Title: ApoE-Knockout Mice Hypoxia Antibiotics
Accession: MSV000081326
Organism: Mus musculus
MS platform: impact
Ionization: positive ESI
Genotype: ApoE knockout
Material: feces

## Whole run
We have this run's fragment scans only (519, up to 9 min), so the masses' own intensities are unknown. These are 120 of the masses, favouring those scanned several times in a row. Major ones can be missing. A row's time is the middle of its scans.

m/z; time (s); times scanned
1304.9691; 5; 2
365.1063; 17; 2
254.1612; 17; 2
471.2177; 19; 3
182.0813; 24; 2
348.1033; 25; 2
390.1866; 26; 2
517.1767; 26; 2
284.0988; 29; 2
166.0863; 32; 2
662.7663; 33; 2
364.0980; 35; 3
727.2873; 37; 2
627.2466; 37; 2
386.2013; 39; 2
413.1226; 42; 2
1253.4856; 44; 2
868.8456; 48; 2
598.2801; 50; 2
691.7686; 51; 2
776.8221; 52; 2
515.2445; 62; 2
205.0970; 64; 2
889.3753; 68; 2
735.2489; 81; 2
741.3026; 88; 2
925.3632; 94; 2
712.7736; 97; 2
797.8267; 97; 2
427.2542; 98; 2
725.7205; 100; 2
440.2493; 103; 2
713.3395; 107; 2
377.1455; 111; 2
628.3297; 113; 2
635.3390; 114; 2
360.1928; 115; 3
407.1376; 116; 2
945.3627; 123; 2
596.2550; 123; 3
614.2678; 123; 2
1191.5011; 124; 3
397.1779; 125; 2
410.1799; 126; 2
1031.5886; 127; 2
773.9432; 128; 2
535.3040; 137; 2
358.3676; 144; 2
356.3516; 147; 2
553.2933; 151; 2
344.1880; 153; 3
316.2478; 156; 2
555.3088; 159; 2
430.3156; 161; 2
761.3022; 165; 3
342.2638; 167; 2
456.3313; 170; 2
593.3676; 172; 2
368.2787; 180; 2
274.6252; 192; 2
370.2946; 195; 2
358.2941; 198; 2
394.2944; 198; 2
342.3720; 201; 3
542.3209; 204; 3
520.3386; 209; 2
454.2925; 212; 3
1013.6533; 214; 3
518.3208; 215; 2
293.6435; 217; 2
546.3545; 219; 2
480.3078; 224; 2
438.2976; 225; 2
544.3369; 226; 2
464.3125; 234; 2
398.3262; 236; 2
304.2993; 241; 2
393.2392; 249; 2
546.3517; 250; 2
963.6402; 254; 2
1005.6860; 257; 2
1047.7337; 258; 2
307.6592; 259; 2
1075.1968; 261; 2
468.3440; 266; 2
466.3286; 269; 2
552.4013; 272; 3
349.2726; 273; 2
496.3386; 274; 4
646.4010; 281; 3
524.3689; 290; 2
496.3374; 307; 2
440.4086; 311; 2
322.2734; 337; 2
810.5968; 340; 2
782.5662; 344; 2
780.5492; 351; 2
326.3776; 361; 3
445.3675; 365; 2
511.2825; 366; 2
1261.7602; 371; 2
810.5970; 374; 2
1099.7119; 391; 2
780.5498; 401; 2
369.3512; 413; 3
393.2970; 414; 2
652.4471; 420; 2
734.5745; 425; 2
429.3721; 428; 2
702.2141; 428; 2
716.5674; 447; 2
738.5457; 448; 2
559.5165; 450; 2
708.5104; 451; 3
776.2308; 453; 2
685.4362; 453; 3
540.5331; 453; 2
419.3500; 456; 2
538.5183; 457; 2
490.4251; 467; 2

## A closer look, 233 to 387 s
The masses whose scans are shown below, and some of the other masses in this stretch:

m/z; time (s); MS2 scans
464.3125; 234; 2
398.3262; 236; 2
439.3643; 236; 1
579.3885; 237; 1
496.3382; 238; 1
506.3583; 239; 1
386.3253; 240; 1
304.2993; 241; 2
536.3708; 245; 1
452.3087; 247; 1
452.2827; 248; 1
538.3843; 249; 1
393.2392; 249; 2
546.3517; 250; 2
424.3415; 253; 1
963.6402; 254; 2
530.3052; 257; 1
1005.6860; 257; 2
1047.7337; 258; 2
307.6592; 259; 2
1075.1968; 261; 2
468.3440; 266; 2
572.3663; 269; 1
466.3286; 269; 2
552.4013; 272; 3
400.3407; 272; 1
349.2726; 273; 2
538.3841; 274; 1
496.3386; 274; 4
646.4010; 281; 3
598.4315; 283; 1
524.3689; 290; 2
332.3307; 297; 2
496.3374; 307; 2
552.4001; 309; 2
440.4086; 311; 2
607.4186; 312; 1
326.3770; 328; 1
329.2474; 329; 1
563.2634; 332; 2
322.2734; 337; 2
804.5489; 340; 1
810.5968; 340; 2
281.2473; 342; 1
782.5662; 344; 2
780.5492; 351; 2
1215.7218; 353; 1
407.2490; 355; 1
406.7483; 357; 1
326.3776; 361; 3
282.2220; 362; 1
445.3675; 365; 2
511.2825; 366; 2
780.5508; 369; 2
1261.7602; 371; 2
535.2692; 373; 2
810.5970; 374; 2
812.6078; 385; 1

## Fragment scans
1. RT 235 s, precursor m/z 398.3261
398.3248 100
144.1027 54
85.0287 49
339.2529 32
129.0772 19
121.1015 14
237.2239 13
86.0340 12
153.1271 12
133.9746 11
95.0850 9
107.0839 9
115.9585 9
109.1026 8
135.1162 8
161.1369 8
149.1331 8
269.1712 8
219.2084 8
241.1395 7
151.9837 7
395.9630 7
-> CAR 16:1, C23H43NO4, [M+H]+; acylcarnitine by its class-specific fragments. Double-bond position and branching are not determined.
Annotated peaks:
85.0287 = C4H5O2+
95.0850 = C7H11+
121.1015 = C9H13+
135.1162 = C10H15+
149.1331 = C11H17+
153.1271 = C10H17O+
339.2529 = C20H35O4+ (loss of C3H9N)
398.3248 = C23H44NO4+ (precursor)

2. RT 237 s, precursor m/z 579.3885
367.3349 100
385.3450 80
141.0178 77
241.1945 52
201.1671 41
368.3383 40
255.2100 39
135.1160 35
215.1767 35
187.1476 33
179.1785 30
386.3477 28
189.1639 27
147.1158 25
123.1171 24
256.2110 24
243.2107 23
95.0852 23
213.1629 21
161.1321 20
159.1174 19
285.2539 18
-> Composition C33H55O8+; not identified further. Likely class: Steroids and steroid derivatives.
Annotated peaks:
95.0852 = C7H11+
123.1171 = C9H15+
135.1160 = C10H15+
141.0178 = C6H5O4+
147.1158 = C11H15+
159.1174 = C12H15+
161.1321 = C12H17+
179.1785 = C13H23+
187.1476 = C14H19+
189.1639 = C14H21+
213.1629 = C16H21+
241.1945 = C18H25+
243.2107 = C18H27+
255.2100 = C19H27+
367.3349 = C27H43+
385.3450 = C27H45O+

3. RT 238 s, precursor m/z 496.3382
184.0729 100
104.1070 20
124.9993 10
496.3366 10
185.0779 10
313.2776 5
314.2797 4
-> lysophosphatidylcholine; LPC 16:0; C24H50NO7P; [M+H]+.
Annotated peaks:
104.1070 = C5H14NO+
124.9993 = C2H6O4P+
184.0729 = C5H15NO4P+
496.3366 = C24H51NO7P+ (precursor)

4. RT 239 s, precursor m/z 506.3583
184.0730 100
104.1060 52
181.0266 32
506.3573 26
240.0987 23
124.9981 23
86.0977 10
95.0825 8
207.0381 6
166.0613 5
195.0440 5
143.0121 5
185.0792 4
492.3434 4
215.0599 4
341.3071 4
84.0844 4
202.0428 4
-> Lipid LPC O-18:2 (C26H52NO6P, [M+H]+); chains and positions are not fixed.
Annotated peaks:
104.1060 = C5H14NO+
181.0266 = C5H10O5P+
184.0730 = C5H15NO4P+
240.0987 = C8H19NO5P+
492.3434 = C25H51NO6P+ (loss of CH2)
506.3573 = C26H53NO6P+ (precursor)

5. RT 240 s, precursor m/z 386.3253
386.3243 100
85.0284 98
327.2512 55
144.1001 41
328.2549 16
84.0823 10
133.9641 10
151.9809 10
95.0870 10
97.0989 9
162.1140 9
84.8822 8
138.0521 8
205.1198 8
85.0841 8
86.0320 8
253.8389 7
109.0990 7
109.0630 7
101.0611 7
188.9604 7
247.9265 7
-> CAR 15:0, C22H43NO4, [M+H]+; acylcarnitine by its class-specific fragments.
Annotated peaks:
85.0284 = C4H5O2+
327.2512 = C19H35O4+ (loss of C3H9N)
386.3243 = C22H44NO4+ (precursor)

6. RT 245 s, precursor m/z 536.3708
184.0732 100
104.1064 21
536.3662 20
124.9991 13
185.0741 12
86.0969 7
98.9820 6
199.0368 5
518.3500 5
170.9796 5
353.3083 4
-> [M+H]+ of LPC 19:1, C27H54NO7P (rule-based lipid annotation).
Annotated peaks:
86.0969 = C5H12N+
104.1064 = C5H14NO+
124.9991 = C2H6O4P+
184.0732 = C5H15NO4P+
199.0368 = C5H12O6P+
536.3662 = C27H55NO7P+ (precursor)

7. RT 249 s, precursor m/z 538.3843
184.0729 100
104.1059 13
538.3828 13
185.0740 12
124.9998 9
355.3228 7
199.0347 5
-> Level 3: LPC 19:0 | C27H56NO7P | [M+H]+.
Annotated peaks:
104.1059 = C5H14NO+
124.9998 = C2H6O4P+
184.0729 = C5H15NO4P+
538.3828 = C27H57NO7P+ (precursor)

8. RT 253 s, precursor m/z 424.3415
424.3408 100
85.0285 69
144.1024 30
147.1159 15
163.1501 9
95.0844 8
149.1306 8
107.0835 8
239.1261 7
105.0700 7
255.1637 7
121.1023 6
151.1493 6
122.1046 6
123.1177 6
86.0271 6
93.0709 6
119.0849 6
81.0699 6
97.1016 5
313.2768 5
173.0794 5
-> Composition C25H46NO4+; not identified further. Likely class: Fatty Acyls.
Annotated peaks:
81.0699 = C6H9+
85.0285 = C4H5O2+
95.0844 = C7H11+
97.1016 = C7H13+
105.0700 = C8H9+
119.0849 = C9H11+
144.1024 = C7H14NO2+
147.1159 = C11H15+
239.1261 = C13H19O4+
424.3408 = C25H46NO4+ (precursor)

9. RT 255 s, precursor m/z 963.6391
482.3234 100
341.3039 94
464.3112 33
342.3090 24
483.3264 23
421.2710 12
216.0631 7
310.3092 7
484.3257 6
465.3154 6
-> Composition C46H97N2O14P2+; not identified further. Likely class: Glycerophospholipids.
Annotated peaks:
216.0631 = C5H15NO6P+
310.3092 = C20H40NO+
341.3039 = C21H41O3+
464.3112 = C23H47NO6P+

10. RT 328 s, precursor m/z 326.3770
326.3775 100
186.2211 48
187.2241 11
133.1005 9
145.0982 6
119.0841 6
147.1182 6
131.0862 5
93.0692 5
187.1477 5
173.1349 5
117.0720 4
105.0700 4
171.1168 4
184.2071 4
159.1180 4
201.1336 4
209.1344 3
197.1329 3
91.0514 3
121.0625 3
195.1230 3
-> Tentative composition C22H48N+.

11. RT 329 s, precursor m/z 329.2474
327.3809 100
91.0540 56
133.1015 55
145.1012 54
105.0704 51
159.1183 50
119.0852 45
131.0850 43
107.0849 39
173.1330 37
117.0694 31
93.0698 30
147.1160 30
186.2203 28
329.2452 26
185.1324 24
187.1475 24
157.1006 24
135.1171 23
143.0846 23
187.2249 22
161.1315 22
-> A weak lead: FA 22:6, C22H32O2, [M+H]+.
Annotated peaks:
91.0540 = C7H7+
93.0698 = C7H9+
105.0704 = C8H9+
107.0849 = C8H11+
117.0694 = C9H9+
119.0852 = C9H11+
131.0850 = C10H11+
133.1015 = C10H13+
135.1171 = C10H15+
143.0846 = C11H11+
145.1012 = C11H13+
147.1160 = C11H15+
157.1006 = C12H13+
161.1315 = C12H17+
173.1330 = C13H17+
185.1324 = C14H17+
187.1475 = C14H19+
329.2452 = C22H33O2+ (precursor)

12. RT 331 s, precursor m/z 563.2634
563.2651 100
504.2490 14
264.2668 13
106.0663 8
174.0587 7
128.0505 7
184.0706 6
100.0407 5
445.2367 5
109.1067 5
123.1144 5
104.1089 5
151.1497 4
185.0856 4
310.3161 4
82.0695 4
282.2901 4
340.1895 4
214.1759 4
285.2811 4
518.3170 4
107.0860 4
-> By mass alone: 107.0860 C8H11+.

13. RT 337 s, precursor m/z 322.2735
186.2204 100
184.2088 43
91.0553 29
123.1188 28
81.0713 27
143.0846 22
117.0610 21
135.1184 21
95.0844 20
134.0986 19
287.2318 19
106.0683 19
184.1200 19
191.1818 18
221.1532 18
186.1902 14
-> Composition C20H36NO2+; not identified further.

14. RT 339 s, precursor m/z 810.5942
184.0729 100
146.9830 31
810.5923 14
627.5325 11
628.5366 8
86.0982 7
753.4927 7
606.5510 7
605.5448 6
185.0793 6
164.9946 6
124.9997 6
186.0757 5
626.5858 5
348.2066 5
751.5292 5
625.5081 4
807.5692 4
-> Likely formula C46H84NO8P ([M+H]+, ion C46H85NO8P+). This scan alone may not settle the call.
Annotated peaks:
124.9997 = C2H6O4P+
146.9830 = C4H4O4P+
164.9946 = C4H6O5P+
184.0729 = C5H15NO4P+
626.5858 = C42H76NO2+
627.5325 = C41H71O4+
751.5292 = C43H76O8P+ (loss of C3H9N)
810.5923 = C46H85NO8P+ (precursor)

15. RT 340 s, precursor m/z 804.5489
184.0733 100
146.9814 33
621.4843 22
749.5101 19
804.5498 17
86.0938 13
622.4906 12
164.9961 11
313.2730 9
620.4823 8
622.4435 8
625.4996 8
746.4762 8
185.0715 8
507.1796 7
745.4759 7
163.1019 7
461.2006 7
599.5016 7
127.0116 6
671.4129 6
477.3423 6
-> A weak lead: PC 38:7, C46H78NO8P, [M+H]+. This scan alone may not settle the call.
Annotated peaks:
184.0733 = C5H15NO4P+
313.2730 = C19H37O3+
599.5016 = C39H67O4+
620.4823 = C44H62NO+
745.4759 = C43H70O8P+ (loss of C3H9N)
746.4762 = C42H69NO8P+ (loss of C4H10)
749.5101 = C43H74O8P+ (loss of C3H5N)
804.5498 = C46H79NO8P+ (precursor)

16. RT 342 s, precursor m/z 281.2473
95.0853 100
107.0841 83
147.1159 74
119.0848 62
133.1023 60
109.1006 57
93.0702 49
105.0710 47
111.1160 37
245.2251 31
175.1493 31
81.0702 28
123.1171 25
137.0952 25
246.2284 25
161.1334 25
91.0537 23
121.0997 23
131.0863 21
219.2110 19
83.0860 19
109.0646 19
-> Composition C18H33O2+; not identified further. Likely class: Fatty Acyls. This scan alone may not settle the call.
Annotated peaks:
81.0702 = C6H9+
83.0860 = C6H11+
91.0537 = C7H7+
93.0702 = C7H9+
95.0853 = C7H11+
109.0646 = C7H9O+
109.1006 = C8H13+
111.1160 = C8H15+
119.0848 = C9H11+
123.1171 = C9H15+
137.0952 = C9H13O+
147.1159 = C11H15+
219.2110 = C16H27+ (loss of C2H6O2)
245.2251 = C18H29+ (loss of 2 H2O)

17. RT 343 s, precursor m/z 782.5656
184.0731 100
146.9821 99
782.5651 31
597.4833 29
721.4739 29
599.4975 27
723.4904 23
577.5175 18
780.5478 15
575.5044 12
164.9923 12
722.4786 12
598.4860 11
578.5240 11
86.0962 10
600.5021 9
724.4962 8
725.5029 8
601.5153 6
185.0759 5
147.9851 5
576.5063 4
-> Tentative composition C42H82NNaO8P+. Likely class: Glycerophospholipids.
Annotated peaks:
86.0962 = C5H12N+
146.9821 = C2H5NaO4P+
164.9923 = C2H7NaO5P+
599.4975 = C37H68NaO4+
723.4904 = C39H73NaO8P+ (loss of C3H9N)
782.5651 = C42H82NNaO8P+ (precursor)

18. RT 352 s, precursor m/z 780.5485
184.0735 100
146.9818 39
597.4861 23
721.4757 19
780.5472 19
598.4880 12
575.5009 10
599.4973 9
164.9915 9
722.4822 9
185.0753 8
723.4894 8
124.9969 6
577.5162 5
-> Tentative composition C42H80NNaO8P+. Likely class: Glycerophospholipids.
Annotated peaks:
146.9818 = C2H5NaO4P+
164.9915 = C2H7NaO5P+
599.4973 = C37H68NaO4+
721.4757 = C39H71NaO8P+ (loss of C3H9N)
723.4894 = C39H73NaO8P+ (loss of C3H7N)
780.5472 = C42H80NNaO8P+ (precursor)

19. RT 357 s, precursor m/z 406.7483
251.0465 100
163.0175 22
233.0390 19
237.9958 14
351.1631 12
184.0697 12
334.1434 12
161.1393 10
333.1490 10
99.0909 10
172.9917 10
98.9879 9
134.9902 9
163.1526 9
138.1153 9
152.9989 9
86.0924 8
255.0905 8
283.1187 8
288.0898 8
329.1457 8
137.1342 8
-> By mass alone: 161.1393 C6H17N4O+, 99.0909 C5H11N2+.

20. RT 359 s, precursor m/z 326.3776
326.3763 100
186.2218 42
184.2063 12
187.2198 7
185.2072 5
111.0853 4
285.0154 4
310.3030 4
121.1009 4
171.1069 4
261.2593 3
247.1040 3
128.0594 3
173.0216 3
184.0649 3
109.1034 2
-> Likely Didecyl-dimethylammonium, CCCCCCCCCC[N+](C)(C)CCCCCCCCCC or a close isomer (C22H48N, [M]+). Likely class: Organonitrogen compounds.
Annotated peaks:
184.2063 = C12H26N+
186.2218 = C12H28N+
326.3763 = C22H48N+ (precursor)
Candidates for C22H48N [M]+, with the chance of each:
Didecyl-dimethylammonium, CCCCCCCCCC[N+](C)(C)CCCCCCCCCC 0.34
none of these 0.66

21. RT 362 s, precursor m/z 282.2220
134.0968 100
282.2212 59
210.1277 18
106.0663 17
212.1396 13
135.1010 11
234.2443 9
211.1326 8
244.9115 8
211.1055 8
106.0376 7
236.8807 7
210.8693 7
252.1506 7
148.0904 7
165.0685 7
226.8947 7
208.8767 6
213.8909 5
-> Likely formula C20H27N ([M+H]+, ion C20H28N+). This scan alone may not settle the call.
Annotated peaks:
134.0968 = C9H12N+
210.1277 = C15H16N+ (loss of C5H12)
282.2212 = C20H28N+ (precursor)
Candidates for C20H27N [M+H]+, with the chance of each:
N-phenyl-4-(2,4,4-trimethylpentan-2-yl)aniline, CC(C)(C)CC(C)(C)c1ccc(Nc2ccccc2)cc1 0.23
DBDPA, CC(C)(C)c1ccc(Nc2ccc(C(C)(C)C)cc2)cc1 0.03
none of these 0.74

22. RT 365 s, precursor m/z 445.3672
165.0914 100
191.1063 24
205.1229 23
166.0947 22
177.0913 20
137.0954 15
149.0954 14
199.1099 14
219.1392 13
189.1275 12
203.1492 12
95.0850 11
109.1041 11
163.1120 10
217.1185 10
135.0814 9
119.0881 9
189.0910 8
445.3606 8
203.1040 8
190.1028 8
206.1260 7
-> Tentative composition C29H49O3+. Likely class: Prenol lipids.
Annotated peaks:
95.0850 = C7H11+
137.0954 = C9H13O+
149.0954 = C10H13O+
163.1120 = C11H15O+
165.0914 = C10H13O2+
177.0913 = C11H13O2+
189.0910 = C12H13O2+
189.1275 = C13H17O+
191.1063 = C12H15O2+
205.1229 = C13H17O2+

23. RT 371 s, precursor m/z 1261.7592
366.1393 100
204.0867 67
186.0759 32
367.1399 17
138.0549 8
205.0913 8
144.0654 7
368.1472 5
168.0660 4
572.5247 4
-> By mass alone: 144.0654 C6H10NO3+, 138.0549 C7H8NO2+.

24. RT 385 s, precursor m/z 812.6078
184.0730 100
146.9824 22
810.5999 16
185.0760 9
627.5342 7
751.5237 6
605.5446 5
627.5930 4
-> A weak lead: PC 38:4, C46H84NO8P, [M+H]+. The selected precursor is its M+2 isotope peak.

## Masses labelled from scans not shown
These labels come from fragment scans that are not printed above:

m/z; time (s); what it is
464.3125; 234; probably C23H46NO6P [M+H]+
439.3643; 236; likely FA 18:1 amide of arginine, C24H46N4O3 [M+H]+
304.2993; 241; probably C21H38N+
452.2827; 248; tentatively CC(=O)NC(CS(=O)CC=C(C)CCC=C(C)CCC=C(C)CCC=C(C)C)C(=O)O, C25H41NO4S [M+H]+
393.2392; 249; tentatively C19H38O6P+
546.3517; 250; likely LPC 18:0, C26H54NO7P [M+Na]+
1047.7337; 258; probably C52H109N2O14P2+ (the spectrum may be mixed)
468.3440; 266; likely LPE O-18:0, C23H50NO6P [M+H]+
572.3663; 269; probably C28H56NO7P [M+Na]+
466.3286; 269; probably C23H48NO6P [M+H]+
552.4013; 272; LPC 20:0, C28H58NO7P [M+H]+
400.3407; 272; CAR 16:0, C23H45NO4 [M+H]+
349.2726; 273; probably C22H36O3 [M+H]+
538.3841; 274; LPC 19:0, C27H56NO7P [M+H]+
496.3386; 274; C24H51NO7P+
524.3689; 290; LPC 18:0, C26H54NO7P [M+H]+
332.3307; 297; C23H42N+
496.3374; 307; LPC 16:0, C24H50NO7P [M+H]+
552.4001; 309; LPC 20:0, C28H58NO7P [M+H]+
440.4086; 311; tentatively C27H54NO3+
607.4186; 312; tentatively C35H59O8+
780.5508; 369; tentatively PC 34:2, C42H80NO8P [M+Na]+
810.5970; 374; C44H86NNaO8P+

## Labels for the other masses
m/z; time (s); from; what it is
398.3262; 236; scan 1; CAR 16:1, C23H43NO4 [M+H]+
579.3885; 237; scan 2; C33H55O8+
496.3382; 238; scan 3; LPC 16:0, C24H50NO7P [M+H]+
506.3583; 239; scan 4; LPC O-18:2, C26H52NO6P [M+H]+
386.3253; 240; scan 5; CAR 15:0, C22H43NO4 [M+H]+
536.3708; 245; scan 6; LPC 19:1, C27H54NO7P [M+H]+
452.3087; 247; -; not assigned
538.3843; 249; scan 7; LPC 19:0, C27H56NO7P [M+H]+
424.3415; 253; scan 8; C25H46NO4+
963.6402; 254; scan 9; C46H97N2O14P2+
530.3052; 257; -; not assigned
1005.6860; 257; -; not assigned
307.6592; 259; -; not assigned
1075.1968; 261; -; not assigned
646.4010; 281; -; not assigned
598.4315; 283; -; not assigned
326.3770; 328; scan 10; tentatively C22H48N+
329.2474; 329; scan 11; tentatively FA 22:6, C22H32O2 [M+H]+
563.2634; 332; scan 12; not assigned
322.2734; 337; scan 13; probably C20H36NO2+
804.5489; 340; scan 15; tentatively PC 38:7, C46H78NO8P [M+H]+
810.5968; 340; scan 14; probably C46H84NO8P [M+H]+
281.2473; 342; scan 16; probably C18H33O2+
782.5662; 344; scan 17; tentatively C42H82NNaO8P+
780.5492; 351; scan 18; tentatively C42H80NNaO8P+
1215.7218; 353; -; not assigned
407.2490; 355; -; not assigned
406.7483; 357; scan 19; not assigned
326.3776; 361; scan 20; likely Didecyl-dimethylammonium or an isomer, C22H48N [M]+, usually a lab contaminant
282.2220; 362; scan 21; probably C20H27N [M+H]+
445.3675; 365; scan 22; tentatively C29H49O3+
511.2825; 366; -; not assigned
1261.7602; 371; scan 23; not assigned
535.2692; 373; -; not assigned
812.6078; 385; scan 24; perhaps an isotope peak of C46H85NO8P+